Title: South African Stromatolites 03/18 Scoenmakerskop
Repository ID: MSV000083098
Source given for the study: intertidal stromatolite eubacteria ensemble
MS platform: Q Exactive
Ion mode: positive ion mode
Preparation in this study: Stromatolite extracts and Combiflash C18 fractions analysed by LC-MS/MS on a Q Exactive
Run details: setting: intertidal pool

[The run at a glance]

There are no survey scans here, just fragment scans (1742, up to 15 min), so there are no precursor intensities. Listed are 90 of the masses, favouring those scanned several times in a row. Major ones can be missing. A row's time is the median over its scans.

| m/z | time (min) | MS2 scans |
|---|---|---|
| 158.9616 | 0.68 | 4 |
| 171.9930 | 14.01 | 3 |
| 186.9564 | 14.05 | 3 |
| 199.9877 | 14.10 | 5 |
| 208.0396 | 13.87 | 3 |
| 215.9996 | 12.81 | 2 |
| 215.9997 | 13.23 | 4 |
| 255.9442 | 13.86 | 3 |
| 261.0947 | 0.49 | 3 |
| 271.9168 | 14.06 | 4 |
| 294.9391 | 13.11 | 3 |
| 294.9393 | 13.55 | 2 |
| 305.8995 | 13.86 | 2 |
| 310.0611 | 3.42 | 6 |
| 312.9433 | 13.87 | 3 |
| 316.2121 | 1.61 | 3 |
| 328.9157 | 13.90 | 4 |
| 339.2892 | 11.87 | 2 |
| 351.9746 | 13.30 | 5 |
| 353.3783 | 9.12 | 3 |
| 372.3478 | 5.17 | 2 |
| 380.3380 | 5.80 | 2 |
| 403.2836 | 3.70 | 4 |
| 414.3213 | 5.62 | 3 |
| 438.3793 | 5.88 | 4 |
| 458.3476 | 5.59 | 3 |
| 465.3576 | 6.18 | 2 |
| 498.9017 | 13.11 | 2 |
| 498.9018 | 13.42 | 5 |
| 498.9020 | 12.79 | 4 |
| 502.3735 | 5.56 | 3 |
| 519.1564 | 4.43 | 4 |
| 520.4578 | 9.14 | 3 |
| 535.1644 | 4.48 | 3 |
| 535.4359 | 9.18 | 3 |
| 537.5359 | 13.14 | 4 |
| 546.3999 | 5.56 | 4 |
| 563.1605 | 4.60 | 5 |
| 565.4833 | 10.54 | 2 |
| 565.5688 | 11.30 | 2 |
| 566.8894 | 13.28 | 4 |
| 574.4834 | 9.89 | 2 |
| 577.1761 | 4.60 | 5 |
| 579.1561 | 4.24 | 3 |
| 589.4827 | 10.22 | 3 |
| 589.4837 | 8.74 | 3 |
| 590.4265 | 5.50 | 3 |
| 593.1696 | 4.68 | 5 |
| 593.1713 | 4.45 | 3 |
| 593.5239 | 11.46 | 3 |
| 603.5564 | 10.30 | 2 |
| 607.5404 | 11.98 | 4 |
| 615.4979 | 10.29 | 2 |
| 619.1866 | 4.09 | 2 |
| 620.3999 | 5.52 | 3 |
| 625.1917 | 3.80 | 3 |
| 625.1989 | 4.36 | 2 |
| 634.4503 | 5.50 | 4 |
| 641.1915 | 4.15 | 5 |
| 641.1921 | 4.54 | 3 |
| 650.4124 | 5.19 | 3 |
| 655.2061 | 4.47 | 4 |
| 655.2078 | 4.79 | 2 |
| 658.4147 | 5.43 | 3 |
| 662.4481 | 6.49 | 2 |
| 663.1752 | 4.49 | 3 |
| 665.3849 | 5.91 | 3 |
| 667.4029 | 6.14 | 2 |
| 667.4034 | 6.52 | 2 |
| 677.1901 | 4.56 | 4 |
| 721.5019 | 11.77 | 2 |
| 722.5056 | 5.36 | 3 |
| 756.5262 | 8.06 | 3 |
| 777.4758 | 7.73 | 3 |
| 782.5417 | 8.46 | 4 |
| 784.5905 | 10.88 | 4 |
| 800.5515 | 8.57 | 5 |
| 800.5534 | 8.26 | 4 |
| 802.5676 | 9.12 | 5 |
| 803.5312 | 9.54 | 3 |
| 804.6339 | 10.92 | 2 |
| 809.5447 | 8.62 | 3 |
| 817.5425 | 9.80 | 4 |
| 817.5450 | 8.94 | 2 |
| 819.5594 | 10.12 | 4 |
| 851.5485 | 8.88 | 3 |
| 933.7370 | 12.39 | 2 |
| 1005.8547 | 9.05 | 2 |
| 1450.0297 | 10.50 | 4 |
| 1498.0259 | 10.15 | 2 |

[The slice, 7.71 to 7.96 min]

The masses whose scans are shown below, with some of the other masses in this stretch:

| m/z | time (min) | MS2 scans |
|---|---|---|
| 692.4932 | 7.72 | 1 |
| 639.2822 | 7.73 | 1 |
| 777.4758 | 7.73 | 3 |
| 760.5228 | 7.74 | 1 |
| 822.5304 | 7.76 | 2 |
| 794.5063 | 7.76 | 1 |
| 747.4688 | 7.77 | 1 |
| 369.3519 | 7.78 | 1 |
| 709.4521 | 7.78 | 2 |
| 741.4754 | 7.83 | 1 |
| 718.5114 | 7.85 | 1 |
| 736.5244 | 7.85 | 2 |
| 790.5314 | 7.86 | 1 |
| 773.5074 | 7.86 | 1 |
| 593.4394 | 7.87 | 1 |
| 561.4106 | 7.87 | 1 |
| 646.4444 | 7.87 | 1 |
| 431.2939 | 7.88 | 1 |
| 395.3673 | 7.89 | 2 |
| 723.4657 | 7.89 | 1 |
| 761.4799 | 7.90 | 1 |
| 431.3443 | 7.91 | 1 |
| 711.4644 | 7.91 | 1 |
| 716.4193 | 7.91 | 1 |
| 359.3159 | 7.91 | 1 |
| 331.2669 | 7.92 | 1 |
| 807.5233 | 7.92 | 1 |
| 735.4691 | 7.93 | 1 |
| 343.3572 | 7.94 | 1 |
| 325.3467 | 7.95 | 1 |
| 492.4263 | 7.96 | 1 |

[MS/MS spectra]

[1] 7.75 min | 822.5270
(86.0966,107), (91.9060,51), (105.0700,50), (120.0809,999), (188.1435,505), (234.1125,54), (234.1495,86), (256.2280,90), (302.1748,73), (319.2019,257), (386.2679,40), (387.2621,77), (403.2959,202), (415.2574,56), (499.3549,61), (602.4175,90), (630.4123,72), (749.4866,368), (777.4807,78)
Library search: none. No formula scored well. By mass alone: 120.0809 C8H10N+, 105.0700 C8H9+, 86.0966 C5H12N+. Often a marker: 120.0809 (phenylalanine immonium); isomers are possible.

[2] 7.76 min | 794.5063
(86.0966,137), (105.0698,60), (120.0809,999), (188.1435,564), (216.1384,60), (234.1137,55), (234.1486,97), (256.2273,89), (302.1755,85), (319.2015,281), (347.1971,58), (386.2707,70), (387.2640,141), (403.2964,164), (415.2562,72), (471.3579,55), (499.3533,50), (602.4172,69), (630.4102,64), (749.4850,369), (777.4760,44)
Likely formula C44H64N4O8 ([M+NH4]+, ion C44H68N5O8+). (p = 0.76).
Peak assignments:
86.0966 = C5H12N+
105.0698 = C8H9+
120.0809 = C8H10N+
188.1435 = C13H18N+
216.1384 = C14H18NO+
234.1137 = C13H16NO3+
234.1486 = C14H20NO2+
256.2273 = C15H30NO2+
302.1755 = C18H24NO3+
319.2015 = C18H27N2O3+
347.1971 = C19H27N2O4+
386.2707 = C24H36NO3+
387.2640 = C23H35N2O3+
403.2964 = C24H39N2O3+
415.2562 = C19H35N4O6+
471.3579 = C29H47N2O3+
499.3533 = C30H47N2O4+
602.4172 = C34H56N3O6+
630.4102 = C35H56N3O7+
749.4850 = C43H65N4O7+ loss of CH3NO

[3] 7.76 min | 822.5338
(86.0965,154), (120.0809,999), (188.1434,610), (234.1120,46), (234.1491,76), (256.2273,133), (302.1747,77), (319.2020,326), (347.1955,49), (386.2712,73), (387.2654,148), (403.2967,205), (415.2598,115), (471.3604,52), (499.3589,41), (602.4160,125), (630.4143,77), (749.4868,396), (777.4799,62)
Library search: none. No formula scored well. By mass alone: 120.0809 C8H10N+, 86.0965 C5H12N+. Often a marker: 120.0809 (phenylalanine immonium), 86.0965 (leucine or isoleucine immonium); isomers are possible.

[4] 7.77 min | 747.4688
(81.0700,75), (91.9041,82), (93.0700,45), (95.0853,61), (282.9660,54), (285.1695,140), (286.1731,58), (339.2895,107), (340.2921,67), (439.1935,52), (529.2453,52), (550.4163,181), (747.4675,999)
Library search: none. No formula scored well. By mass alone: 95.0853 C7H11+, 93.0700 C7H9+, 81.0700 C6H9+.

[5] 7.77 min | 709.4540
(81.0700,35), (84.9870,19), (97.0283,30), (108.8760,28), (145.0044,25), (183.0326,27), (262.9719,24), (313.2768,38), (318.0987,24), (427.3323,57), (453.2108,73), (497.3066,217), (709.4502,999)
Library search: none. No formula scored well. By mass alone: 97.0283 C5H5O2+, 81.0700 C6H9+.

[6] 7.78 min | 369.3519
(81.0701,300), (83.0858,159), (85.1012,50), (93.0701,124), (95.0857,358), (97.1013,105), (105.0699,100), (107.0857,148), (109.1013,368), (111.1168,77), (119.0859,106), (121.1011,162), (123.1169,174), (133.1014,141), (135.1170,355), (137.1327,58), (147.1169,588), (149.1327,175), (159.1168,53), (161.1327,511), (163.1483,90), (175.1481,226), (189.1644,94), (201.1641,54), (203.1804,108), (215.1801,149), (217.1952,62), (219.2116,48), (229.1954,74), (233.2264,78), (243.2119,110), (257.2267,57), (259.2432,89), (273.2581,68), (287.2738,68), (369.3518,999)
The ion is C27H45+. (p = 1.00). Likely class: Steroids and steroid derivatives.
Peak assignments:
81.0701 = C6H9+
83.0858 = C6H11+
85.1012 = C6H13+
93.0701 = C7H9+
95.0857 = C7H11+
97.1013 = C7H13+
105.0699 = C8H9+
107.0857 = C8H11+
109.1013 = C8H13+
111.1168 = C8H15+
119.0859 = C9H11+
121.1011 = C9H13+
123.1169 = C9H15+
133.1014 = C10H13+
135.1170 = C10H15+
137.1327 = C10H17+
147.1169 = C11H15+
149.1327 = C11H17+
159.1168 = C12H15+
161.1327 = C12H17+
163.1483 = C12H19+
175.1481 = C13H19+
189.1644 = C14H21+
201.1641 = C15H21+
203.1804 = C15H23+
215.1801 = C16H23+
217.1952 = C16H25+
219.2116 = C16H27+
229.1954 = C17H25+
233.2264 = C17H29+
243.2119 = C18H27+
257.2267 = C19H29+
259.2432 = C19H31+
273.2581 = C20H33+ loss of C7H12
287.2738 = C21H35+ loss of C6H10
369.3518 = precursor

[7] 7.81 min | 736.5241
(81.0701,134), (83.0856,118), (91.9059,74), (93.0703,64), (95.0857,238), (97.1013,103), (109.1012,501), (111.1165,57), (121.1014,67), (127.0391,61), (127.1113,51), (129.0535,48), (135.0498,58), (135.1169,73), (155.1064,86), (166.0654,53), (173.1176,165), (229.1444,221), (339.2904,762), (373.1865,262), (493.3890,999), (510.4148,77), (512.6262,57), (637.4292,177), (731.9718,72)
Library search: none. No formula scored well. By mass alone: 173.1176 C9H17O3+, 135.1169 C10H15+, 127.0391 C6H7O3+, 121.1014 C9H13+, 111.1165 C8H15+, 109.1012 C8H13+, 97.1013 C7H13+, 95.0857 C7H11+, 93.0703 C7H9+, 83.0856 C6H11+, 81.0701 C6H9+.

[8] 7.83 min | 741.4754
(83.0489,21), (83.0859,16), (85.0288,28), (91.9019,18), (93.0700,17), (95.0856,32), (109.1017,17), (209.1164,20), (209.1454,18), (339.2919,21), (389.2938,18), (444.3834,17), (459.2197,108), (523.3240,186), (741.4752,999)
Ion formula probably C40H69O12+. A better scan would help confirm this.

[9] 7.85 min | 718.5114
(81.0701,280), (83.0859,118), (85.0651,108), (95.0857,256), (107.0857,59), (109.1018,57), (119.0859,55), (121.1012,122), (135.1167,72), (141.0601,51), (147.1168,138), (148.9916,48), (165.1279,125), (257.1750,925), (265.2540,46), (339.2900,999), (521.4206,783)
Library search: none. Ranked ion formulas (unconfirmed): C38H72NO11+ 0.84. Under C38H72NO11+: fragments: 521.4206 C32H57O5+, 339.2900 C21H39O3+, 257.1750 C14H25O4+, 165.1279 C11H17O+, 147.1168 C11H15+, 135.1167 C10H15+, 121.1012 C9H13+, 119.0859 C9H11+, 109.1018 C8H13+, 107.0857 C8H11+, 95.0857 C7H11+, 85.0651 C5H9O+, 83.0859 C6H11+, 81.0701 C6H9+.

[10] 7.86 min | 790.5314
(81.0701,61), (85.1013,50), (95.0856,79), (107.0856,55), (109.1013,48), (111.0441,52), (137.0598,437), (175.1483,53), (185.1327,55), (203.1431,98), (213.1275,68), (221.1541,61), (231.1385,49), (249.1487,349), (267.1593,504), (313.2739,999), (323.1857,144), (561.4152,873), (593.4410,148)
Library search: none. No formula scored well. By mass alone: 111.0441 C6H7O2+, 107.0856 C8H11+, 95.0856 C7H11+, 85.1013 C6H13+, 81.0701 C6H9+.

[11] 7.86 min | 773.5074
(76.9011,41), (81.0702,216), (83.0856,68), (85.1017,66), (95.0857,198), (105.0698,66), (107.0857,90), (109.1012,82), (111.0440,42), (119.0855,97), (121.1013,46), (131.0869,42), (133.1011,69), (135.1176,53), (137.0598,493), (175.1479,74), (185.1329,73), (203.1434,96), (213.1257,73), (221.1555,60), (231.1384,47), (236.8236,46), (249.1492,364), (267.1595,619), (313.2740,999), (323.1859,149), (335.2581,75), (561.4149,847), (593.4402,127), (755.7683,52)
Ion formula probably C41H73O13+. (p = 0.65).
Peak assignments:
81.0702 = C6H9+
83.0856 = C6H11+
85.1017 = C6H13+
95.0857 = C7H11+
105.0698 = C8H9+
107.0857 = C8H11+
109.1012 = C8H13+
111.0440 = C6H7O2+
119.0855 = C9H11+
121.1013 = C9H13+
133.1011 = C10H13+
135.1176 = C10H15+
137.0598 = C8H9O2+
175.1479 = C13H19+
185.1329 = C14H17+
203.1434 = C14H19O+
231.1384 = C15H19O2+
249.1492 = C15H21O3+
267.1595 = C15H23O4+
313.2740 = C19H37O3+
323.1859 = C18H27O5+
335.2581 = C21H35O3+
561.4149 = C34H57O6+
593.4402 = C35H61O7+

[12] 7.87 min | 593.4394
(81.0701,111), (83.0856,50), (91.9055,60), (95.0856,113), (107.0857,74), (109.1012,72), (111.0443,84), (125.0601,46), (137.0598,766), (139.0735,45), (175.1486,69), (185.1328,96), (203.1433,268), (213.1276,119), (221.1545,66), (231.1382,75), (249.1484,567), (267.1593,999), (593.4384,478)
Ion formula probably C35H61O7+. (p = 0.51).
Peak assignments:
81.0701 = C6H9+
83.0856 = C6H11+
95.0856 = C7H11+
107.0857 = C8H11+
109.1012 = C8H13+
111.0443 = C6H7O2+
125.0601 = C7H9O2+
137.0598 = C8H9O2+
175.1486 = C13H19+
185.1328 = C14H17+
203.1433 = C14H19O+
213.1276 = C15H17O+
221.1545 = C14H21O2+
231.1382 = C15H19O2+
249.1484 = C15H21O3+
267.1593 = C15H23O4+
593.4384 = precursor

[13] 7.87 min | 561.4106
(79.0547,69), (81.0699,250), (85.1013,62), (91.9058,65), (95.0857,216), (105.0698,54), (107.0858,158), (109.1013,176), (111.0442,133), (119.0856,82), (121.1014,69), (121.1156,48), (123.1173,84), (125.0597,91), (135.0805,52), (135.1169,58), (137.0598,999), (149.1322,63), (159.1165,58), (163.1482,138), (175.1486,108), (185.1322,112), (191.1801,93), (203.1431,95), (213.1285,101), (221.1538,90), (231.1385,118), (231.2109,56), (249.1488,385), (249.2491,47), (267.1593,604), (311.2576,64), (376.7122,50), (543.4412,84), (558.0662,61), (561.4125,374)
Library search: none. Ranked ion formulas (unconfirmed): C29H57N2O8+ 0.32. By mass alone: 163.1482 C12H19+, 159.1165 C12H15+, 149.1322 C11H17+, 135.1169 C10H15+, 135.0805 C9H11O+, 125.0597 C7H9O2+, 123.1173 C9H15+, 121.1014 C9H13+, 119.0856 C9H11+, 111.0442 C6H7O2+, 109.1013 C8H13+, 107.0858 C8H11+, 105.0698 C8H9+, 95.0857 C7H11+, 85.1013 C6H13+, 81.0699 C6H9+, 79.0547 C6H7+.

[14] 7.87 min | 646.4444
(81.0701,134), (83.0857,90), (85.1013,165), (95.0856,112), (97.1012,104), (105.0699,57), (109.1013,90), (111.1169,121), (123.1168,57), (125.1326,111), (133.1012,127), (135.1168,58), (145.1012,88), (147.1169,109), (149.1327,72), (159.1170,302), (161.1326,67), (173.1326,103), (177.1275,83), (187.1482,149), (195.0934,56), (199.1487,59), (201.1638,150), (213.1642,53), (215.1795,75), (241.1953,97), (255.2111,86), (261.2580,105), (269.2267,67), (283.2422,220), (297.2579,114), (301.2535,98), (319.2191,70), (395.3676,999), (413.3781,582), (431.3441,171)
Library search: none. Ranked ion formulas (unconfirmed): C34H65NO8P+ 0.72. If right, neutral C34H64NO8P, [M+H]+. Under C34H65NO8P+: fragments: 413.3781 C29H49O+, 301.2535 C21H33O+, 297.2579 C22H33+, 283.2422 C21H31+, 269.2267 C20H29+, 261.2580 C19H33+, 255.2111 C19H27+, 241.1953 C18H25+, 215.1795 C16H23+, 213.1642 C16H21+, 201.1638 C15H21+, 199.1487 C15H19+, 187.1482 C14H19+, 177.1275 C12H17O+, 173.1326 C13H17+, 161.1326 C12H17+, 159.1170 C12H15+, 149.1327 C11H17+, 147.1169 C11H15+, 145.1012 C11H13+, 135.1168 C10H15+, 133.1012 C10H13+, 125.1326 C9H17+, 123.1168 C9H15+, 111.1169 C8H15+, 109.1013 C8H13+, 105.0699 C8H9+, 97.1012 C7H13+, 95.0856 C7H11+, 85.1013 C6H13+, 83.0857 C6H11+, 81.0701 C6H9+.

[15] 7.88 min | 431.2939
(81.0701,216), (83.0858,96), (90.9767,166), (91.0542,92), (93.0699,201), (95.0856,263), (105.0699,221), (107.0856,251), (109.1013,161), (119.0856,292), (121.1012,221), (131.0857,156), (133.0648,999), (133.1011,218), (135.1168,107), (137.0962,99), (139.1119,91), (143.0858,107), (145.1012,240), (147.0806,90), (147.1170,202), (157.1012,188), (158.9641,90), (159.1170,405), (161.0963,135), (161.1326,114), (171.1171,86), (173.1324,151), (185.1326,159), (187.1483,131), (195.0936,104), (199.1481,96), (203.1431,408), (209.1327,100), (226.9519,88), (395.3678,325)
Likely formula C30H38O2 ([M+H]+, ion C30H39O2+). (p = 0.77).
Structure candidates for C30H38O2 [M+H]+, most likely first:
CC(C=O)=CC=CC(C)=CC=CC=C(C)C=CC=C(C)C=CC1=C(C)C(=O)CCC1(C)C (in silico), p=0.14
not listed, p=0.86
Peak assignments:
81.0701 = C6H9+
83.0858 = C6H11+
91.0542 = C7H7+
93.0699 = C7H9+
95.0856 = C7H11+
105.0699 = C8H9+
107.0856 = C8H11+
109.1013 = C8H13+
119.0856 = C9H11+
121.1012 = C9H13+
131.0857 = C10H11+
133.0648 = C9H9O+
133.1011 = C10H13+
135.1168 = C10H15+
137.0962 = C9H13O+
139.1119 = C9H15O+
143.0858 = C11H11+
145.1012 = C11H13+
147.0806 = C10H11O+
147.1170 = C11H15+
157.1012 = C12H13+
159.1170 = C12H15+
161.0963 = C11H13O+
161.1326 = C12H17+
171.1171 = C13H15+
173.1324 = C13H17+
185.1326 = C14H17+
187.1483 = C14H19+
199.1481 = C15H19+
203.1431 = C14H19O+
209.1327 = C16H17+

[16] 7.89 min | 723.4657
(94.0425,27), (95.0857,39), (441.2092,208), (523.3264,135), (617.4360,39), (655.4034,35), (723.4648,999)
Ion formula probably C38H68NaO11+. (p = 0.51).
Peak assignments:
95.0857 = C7H11+
441.2092 = C20H34NaO9+
655.4034 = C33H60NaO11+ loss of C5H8
723.4648 = precursor

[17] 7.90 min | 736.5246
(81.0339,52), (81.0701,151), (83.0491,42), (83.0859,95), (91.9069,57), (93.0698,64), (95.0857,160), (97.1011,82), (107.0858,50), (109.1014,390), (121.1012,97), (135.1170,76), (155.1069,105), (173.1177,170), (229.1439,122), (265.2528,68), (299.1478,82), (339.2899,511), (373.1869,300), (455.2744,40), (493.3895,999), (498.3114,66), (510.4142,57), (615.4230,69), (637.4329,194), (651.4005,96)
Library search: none. No formula scored well. By mass alone: 173.1177 C9H17O3+, 155.1069 C9H15O2+, 135.1170 C10H15+, 121.1012 C9H13+, 109.1014 C8H13+, 107.0858 C8H11+, 97.1011 C7H13+, 95.0857 C7H11+, 93.0698 C7H9+, 83.0859 C6H11+, 81.0701 C6H9+, 81.0339 C5H5O+.

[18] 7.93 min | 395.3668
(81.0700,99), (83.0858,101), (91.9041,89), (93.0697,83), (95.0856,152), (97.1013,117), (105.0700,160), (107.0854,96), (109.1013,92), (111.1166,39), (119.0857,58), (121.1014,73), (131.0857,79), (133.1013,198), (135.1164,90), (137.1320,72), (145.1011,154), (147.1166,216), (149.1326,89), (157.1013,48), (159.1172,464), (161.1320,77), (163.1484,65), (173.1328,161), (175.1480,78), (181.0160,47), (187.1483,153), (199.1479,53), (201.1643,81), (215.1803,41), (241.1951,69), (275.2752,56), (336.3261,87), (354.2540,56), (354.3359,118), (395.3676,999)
Ion formula probably C29H47+. (p = 0.88). Likely class: Steroids and steroid derivatives.
Structure candidates, most likely first:
Ikshusterol, CCC(CCC(C)C1CCC2C3C(O)C=C4CC(O)CCC4(C)C3CCC12C)C(C)C as [M+H-2H2O]+, p=0.19
Stigmast-4-ene-3,6-diol, CCC(CCC(C)C1CCC2C3CC(O)C4=CC(O)CCC4(C)C3CCC12C)C(C)C as [M+H-2H2O]+, p=0.04
CCC(CCC(C)C1CCC2C3C=CC4=CC=CCC4(C)C3CCC12C)C(C)C as [M+H]+, p=0.04
not listed, p=0.73
Peak assignments:
81.0700 = C6H9+
83.0858 = C6H11+
93.0697 = C7H9+
95.0856 = C7H11+
97.1013 = C7H13+
105.0700 = C8H9+
107.0854 = C8H11+
109.1013 = C8H13+
111.1166 = C8H15+
119.0857 = C9H11+
121.1014 = C9H13+
131.0857 = C10H11+
133.1013 = C10H13+
135.1164 = C10H15+
137.1320 = C10H17+
145.1011 = C11H13+
147.1166 = C11H15+
149.1326 = C11H17+
157.1013 = C12H13+
159.1172 = C12H15+
161.1320 = C12H17+
163.1484 = C12H19+
173.1328 = C13H17+
175.1480 = C13H19+
187.1483 = C14H19+
199.1479 = C15H19+
201.1643 = C15H21+
215.1803 = C16H23+
241.1951 = C18H25+
395.3676 = precursor

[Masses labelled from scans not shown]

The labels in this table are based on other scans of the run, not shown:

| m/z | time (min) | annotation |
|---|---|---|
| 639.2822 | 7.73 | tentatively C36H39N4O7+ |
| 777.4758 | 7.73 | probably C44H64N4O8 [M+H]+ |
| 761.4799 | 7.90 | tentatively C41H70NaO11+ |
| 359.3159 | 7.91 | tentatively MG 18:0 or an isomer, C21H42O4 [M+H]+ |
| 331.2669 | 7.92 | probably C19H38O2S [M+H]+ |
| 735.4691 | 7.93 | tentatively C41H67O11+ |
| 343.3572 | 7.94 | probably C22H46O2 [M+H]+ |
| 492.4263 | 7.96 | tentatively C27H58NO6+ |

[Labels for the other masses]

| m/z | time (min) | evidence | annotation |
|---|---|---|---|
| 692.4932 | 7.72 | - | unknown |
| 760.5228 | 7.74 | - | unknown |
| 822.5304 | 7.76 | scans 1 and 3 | unknown |
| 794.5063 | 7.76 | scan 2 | probably C44H64N4O8 [M+NH4]+ |
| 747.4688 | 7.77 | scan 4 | unknown |
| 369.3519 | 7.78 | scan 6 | C27H45+ |
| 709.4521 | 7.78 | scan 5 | unknown |
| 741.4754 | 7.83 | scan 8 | tentatively C40H69O12+ |
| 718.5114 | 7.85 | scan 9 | unknown |
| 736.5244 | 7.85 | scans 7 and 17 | unknown |
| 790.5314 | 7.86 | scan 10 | unknown |
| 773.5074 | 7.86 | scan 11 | tentatively C41H73O13+ |
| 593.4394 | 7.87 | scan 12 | tentatively C35H61O7+ |
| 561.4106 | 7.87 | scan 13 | unknown |
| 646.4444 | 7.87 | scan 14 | unknown |
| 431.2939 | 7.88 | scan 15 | probably C30H38O2 [M+H]+ |
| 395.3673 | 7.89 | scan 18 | tentatively C29H47+ |
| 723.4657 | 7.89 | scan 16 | tentatively C38H68NaO11+ |
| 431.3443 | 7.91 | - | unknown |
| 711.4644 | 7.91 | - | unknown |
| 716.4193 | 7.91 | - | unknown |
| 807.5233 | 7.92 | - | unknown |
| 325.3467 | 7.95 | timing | probably [M+H-H2O]+ of the molecule that gives 343.3572 (C22H46O2) |

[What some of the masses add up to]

- At 7.94 min, 2 masses probably come from one molecule, C22H46O2: 343.3572 [M+H]+ and 325.3467 [M+H-H2O]+.